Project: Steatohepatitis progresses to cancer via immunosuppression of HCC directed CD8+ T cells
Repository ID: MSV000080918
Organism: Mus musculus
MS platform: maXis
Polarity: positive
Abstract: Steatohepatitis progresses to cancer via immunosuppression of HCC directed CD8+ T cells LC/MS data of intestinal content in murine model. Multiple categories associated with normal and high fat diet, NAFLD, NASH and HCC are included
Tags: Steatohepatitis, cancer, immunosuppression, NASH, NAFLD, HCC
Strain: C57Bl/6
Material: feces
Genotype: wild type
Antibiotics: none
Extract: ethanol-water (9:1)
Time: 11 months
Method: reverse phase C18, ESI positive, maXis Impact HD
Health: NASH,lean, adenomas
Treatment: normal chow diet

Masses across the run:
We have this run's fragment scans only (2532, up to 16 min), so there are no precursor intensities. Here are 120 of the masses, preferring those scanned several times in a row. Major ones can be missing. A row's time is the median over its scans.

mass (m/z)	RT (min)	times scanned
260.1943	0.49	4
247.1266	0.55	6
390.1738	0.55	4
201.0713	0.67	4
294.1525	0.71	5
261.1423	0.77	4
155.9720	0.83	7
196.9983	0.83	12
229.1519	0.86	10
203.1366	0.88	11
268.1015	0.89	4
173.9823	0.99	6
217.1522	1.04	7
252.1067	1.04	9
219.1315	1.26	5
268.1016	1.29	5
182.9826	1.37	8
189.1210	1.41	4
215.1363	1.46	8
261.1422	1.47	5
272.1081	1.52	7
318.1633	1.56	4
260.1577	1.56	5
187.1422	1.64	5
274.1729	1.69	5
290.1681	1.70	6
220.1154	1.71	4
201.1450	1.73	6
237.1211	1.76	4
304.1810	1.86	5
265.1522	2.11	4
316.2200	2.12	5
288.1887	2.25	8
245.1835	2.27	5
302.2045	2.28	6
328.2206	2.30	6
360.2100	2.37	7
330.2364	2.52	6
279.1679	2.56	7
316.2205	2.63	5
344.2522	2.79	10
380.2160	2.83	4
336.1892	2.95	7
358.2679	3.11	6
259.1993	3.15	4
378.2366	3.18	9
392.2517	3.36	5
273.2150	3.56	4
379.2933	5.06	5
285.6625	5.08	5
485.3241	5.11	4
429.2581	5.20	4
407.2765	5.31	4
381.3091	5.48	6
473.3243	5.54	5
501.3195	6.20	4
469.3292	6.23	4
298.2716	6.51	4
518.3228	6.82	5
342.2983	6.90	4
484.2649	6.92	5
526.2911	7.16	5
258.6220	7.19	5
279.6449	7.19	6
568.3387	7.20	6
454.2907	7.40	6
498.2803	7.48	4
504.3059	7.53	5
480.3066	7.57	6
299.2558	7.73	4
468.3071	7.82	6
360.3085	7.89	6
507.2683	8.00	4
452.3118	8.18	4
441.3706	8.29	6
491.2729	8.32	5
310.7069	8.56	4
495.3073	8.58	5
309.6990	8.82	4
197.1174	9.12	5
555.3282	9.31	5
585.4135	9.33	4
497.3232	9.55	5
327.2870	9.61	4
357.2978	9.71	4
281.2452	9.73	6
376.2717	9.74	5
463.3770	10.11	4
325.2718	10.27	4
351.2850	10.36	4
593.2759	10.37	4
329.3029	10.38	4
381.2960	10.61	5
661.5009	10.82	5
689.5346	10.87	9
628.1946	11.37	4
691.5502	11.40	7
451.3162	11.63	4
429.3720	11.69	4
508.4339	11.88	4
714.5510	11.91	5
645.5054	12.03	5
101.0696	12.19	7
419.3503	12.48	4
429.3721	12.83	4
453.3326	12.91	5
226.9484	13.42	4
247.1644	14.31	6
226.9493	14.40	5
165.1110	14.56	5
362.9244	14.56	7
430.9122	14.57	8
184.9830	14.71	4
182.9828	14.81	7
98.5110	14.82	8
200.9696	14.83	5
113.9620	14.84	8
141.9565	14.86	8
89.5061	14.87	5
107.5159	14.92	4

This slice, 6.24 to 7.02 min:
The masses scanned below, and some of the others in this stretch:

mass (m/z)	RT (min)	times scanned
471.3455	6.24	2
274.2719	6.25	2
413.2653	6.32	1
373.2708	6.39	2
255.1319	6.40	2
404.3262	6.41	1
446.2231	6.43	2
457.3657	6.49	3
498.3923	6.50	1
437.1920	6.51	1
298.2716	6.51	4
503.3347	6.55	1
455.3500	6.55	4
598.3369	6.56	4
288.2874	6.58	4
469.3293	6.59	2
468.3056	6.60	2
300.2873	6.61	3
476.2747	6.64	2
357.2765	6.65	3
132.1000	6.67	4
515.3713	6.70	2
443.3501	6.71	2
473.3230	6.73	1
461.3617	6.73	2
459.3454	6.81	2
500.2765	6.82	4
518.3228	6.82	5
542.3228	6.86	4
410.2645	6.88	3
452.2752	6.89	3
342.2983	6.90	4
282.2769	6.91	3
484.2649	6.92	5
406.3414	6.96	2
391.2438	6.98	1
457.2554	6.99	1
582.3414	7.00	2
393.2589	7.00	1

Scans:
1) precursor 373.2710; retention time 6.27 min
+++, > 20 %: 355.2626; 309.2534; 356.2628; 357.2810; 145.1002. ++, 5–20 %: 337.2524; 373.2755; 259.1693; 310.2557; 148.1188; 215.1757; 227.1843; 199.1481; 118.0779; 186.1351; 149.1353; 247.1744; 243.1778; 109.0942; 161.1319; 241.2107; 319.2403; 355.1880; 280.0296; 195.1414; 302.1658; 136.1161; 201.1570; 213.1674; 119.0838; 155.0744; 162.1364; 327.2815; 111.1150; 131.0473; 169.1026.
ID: The ion is C24H37O3+.

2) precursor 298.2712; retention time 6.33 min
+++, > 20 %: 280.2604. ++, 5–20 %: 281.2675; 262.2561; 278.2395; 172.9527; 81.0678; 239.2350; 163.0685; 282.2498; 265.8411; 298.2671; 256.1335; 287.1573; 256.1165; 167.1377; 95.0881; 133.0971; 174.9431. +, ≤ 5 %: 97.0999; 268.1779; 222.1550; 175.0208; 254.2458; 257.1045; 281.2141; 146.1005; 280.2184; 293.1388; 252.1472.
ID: Likely formula C18H35NO2 ([M+H]+, ion C18H36NO2+). Confidence 0.82.
Peak assignments:
97.0999 C7H13+
239.2350 C16H31O+ (loss of C2H5NO)
254.2458 C16H32NO+ (loss of C2H4O)
280.2604 C18H34NO+ (loss of H2O)

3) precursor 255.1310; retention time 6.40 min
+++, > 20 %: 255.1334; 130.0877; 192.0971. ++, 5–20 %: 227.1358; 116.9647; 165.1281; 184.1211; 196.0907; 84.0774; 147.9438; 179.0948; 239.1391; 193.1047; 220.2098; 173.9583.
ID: The ion is C12H19N2O4+. A better scan would help confirm this.

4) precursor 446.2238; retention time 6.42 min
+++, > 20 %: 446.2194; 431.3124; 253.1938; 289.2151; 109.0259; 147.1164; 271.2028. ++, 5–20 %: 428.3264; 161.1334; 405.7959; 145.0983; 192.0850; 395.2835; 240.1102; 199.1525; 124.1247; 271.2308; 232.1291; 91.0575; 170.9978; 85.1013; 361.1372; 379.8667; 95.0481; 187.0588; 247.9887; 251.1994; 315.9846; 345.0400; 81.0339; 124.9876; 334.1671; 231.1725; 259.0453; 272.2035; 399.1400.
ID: By mass alone: 147.1164 C11H15+, 85.1013 C6H13+, 81.0339 C5H5O+. No confident formula. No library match.

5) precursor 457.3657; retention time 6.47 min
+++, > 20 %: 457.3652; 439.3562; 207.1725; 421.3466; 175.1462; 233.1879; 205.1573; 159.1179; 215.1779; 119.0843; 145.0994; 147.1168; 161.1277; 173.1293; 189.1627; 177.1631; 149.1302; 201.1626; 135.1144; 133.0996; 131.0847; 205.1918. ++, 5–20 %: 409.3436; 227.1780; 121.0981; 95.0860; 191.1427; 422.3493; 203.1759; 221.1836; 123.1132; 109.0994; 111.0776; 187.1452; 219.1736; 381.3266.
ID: Likely formula C30H48O3 ([M+H]+, ion C30H49O3+). Confidence 0.81.
Peak assignments:
109.0994 C8H13+
119.0843 C9H11+
131.0847 C10H11+
133.0996 C10H13+
145.0994 C11H13+
149.1302 C11H17+
175.1462 C13H19+
177.1631 C13H21+
187.1452 C14H19+
189.1627 C14H21+
191.1427 C13H19O+
201.1626 C15H21+
205.1573 C14H21O+
207.1725 C14H23O+
215.1779 C16H23+
219.1736 C15H23O+
227.1780 C17H23+
233.1879 C16H25O+
409.3436 C29H45O+ (loss of CH4O2)
439.3562 C30H47O2+ (loss of H2O)
457.3652 C30H49O3+ (precursor)

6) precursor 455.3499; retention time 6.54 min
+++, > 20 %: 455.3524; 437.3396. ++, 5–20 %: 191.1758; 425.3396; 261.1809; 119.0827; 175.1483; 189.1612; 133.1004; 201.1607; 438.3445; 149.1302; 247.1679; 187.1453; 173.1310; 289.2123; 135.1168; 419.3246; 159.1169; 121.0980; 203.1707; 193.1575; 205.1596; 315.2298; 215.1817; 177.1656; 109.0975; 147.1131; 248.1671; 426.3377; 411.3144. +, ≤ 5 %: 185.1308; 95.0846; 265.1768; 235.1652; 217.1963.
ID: Mass differences fit H2O to 437.3396, CH2O to 425.3396. By mass alone: 173.1310 C13H17+, 135.1168 C10H15+, 133.1004 C10H13+, 95.0846 C7H11+. No confident formula. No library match.

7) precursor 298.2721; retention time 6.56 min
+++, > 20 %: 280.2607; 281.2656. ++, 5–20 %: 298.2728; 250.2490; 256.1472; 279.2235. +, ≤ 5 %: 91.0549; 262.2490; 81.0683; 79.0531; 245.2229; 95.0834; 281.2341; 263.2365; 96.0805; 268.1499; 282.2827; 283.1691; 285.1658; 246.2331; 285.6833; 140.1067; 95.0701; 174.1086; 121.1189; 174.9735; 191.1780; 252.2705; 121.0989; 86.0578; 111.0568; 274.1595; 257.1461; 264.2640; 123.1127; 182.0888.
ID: A weak lead: SPB 18:2;O2, C18H35NO2, [M+H]+. Confidence 0.60.
Peak assignments:
250.2490 C17H32N+ (loss of CH4O2)
262.2490 C18H32N+ (loss of 2 H2O)
280.2607 C18H34NO+ (loss of H2O)
298.2728 C18H36NO2+ (precursor)

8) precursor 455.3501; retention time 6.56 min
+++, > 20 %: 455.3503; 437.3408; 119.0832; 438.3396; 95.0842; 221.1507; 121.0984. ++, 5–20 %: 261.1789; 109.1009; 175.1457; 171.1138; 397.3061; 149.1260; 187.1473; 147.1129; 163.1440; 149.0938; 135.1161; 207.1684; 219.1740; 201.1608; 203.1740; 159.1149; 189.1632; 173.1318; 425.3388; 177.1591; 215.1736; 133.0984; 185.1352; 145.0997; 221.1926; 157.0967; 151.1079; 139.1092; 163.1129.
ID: The ion is C30H47O3+.

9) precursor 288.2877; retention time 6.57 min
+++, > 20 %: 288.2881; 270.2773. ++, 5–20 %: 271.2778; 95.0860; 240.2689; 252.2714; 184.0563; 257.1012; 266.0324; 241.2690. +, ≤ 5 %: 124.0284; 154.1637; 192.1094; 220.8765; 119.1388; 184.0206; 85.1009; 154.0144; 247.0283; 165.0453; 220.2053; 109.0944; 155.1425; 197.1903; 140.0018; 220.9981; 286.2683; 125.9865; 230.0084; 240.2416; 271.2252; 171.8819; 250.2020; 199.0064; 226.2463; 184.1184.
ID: Likely formula C17H37NO2 ([M+H]+, ion C17H38NO2+).

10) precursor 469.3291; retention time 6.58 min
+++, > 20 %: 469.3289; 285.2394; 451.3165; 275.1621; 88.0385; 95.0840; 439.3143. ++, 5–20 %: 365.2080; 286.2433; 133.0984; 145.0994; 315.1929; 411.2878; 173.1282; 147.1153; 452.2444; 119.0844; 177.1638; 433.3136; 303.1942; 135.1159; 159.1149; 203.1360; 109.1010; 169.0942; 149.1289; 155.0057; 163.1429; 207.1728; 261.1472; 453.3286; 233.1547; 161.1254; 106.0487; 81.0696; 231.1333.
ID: The ion is C30H45O4+. A better scan would help confirm this. Confidence 0.94.
Peak assignments:
81.0696 C6H9+
95.0840 C7H11+
109.1010 C8H13+
119.0844 C9H11+
135.1159 C10H15+
145.0994 C11H13+
147.1153 C11H15+
159.1149 C12H15+
207.1728 C14H23O+
261.1472 C16H21O3+
275.1621 C17H23O3+
285.2394 C17H33O3+
303.1942 C19H27O3+
315.1929 C20H27O3+
411.2878 C27H39O3+ (loss of C3H6O)
439.3143 C29H43O3+ (loss of CH2O)
451.3165 C30H43O3+ (loss of H2O)
469.3289 C30H45O4+ (precursor)

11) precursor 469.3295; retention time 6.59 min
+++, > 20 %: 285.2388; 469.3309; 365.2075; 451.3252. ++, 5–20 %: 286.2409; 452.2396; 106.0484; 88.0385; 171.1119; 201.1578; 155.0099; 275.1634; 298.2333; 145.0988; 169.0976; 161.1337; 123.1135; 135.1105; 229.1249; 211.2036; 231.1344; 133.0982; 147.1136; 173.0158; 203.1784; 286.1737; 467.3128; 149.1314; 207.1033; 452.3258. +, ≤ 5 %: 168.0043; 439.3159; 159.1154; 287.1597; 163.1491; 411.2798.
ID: The ion is C30H45O4+. A better scan would help confirm this.

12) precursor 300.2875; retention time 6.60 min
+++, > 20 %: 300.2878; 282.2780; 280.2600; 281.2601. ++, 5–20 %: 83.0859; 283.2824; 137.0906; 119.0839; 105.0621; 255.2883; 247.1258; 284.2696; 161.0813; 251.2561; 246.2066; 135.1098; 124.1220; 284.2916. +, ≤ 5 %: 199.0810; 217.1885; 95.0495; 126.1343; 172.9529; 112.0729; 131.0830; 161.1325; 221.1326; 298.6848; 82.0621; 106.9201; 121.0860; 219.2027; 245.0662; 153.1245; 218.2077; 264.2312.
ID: The ion is C18H38NO2+.

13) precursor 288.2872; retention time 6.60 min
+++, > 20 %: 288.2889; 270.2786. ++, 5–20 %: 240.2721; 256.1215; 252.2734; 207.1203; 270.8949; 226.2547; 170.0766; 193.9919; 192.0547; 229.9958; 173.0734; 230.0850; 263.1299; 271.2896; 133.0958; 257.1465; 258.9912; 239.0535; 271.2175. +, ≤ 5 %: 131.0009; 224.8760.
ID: Ion formula probably C17H38NO2+.

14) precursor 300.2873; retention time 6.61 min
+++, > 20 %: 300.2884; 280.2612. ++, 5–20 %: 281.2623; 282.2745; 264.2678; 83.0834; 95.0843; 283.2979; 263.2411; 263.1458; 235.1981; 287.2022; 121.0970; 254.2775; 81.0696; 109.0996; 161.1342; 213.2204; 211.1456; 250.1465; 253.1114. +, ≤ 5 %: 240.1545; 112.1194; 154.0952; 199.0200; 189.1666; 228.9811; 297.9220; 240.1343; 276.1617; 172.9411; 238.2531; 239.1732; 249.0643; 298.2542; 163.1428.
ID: The ion is C18H38NO2+.

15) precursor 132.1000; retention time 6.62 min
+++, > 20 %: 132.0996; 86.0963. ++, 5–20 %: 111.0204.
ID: [M+H]+ of C6H13NO2; probably Leucine, CC(C)CC(N)C(=O)O or a near isomer. Confidence 0.72. Likely class: Carboxylic acids and derivatives.
Peak assignments:
86.0963 C5H12N+ (loss of CH2O2)
132.0996 C6H14NO2+ (precursor)

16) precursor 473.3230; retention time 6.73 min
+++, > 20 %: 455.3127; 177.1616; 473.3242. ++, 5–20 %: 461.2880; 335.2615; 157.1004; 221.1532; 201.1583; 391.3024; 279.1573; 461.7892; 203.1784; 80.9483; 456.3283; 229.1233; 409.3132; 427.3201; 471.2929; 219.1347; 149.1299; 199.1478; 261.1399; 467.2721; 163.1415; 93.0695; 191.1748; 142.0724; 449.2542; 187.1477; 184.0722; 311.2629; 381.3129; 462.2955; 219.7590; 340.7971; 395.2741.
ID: The ion is C29H45O5+. Confidence 0.97.
Peak assignments:
93.0695 C7H9+
157.1004 C12H13+
177.1616 C13H21+
187.1477 C14H19+
199.1478 C15H19+
203.1784 C15H23+
219.1347 C14H19O2+
221.1532 C14H21O2+
279.1573 C16H23O4+
381.3129 C27H41O+ (loss of C2H4O4)
395.2741 C23H39O5+ (loss of C6H6)
455.3127 C29H43O4+ (loss of H2O)
473.3242 C29H45O5+ (precursor)

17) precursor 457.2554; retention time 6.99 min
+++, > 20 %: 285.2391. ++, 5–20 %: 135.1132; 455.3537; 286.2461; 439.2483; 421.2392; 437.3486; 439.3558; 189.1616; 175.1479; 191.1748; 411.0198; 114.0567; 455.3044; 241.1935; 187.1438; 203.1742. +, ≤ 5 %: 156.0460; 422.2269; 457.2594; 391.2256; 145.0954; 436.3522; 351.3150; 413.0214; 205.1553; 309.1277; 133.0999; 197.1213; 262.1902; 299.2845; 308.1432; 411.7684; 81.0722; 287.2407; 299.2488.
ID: Probably LPG 14:0, C20H41O9P, as [M+H]+. Confidence 0.75.
Peak assignments:
133.0999 C10H13+
189.1616 C14H21+
241.1935 C18H25+
285.2391 C17H33O3+

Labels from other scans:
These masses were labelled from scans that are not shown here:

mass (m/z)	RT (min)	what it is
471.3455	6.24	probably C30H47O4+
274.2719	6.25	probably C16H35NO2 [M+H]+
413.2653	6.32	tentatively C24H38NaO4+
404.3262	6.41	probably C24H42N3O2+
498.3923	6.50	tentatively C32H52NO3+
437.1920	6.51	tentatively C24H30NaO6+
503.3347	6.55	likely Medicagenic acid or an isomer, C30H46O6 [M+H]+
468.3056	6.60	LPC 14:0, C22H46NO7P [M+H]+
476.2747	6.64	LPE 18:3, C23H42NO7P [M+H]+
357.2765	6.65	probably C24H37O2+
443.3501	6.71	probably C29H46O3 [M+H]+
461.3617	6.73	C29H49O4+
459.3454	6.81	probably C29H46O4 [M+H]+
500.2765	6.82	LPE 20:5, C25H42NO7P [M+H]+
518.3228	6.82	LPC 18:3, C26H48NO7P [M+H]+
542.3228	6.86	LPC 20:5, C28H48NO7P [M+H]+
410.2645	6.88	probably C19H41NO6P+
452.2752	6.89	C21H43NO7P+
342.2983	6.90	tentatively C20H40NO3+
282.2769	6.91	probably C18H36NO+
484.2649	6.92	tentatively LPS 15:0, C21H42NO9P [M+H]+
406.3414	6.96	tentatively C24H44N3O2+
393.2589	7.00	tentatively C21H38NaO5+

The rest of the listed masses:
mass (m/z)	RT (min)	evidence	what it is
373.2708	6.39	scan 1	probably C24H37O3+
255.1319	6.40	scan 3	probably C12H19N2O4+
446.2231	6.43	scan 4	no label
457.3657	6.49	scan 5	probably C30H48O3 [M+H]+
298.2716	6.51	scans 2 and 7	tentatively SPB 18:2;O2, C18H35NO2 [M+H]+
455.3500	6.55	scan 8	probably C30H47O3+
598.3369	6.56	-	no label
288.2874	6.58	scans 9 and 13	probably C17H37NO2 [M+H]+
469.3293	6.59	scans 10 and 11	probably C30H45O4+
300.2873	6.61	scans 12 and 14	probably C18H38NO2+
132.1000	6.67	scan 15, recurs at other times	likely Leucine or an isomer, C6H13NO2 [M+H]+ (perhaps background, or a peak's tail)
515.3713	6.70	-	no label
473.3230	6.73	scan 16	C29H45O5+
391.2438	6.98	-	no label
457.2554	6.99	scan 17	likely LPG 14:0, C20H41O9P [M+H]+
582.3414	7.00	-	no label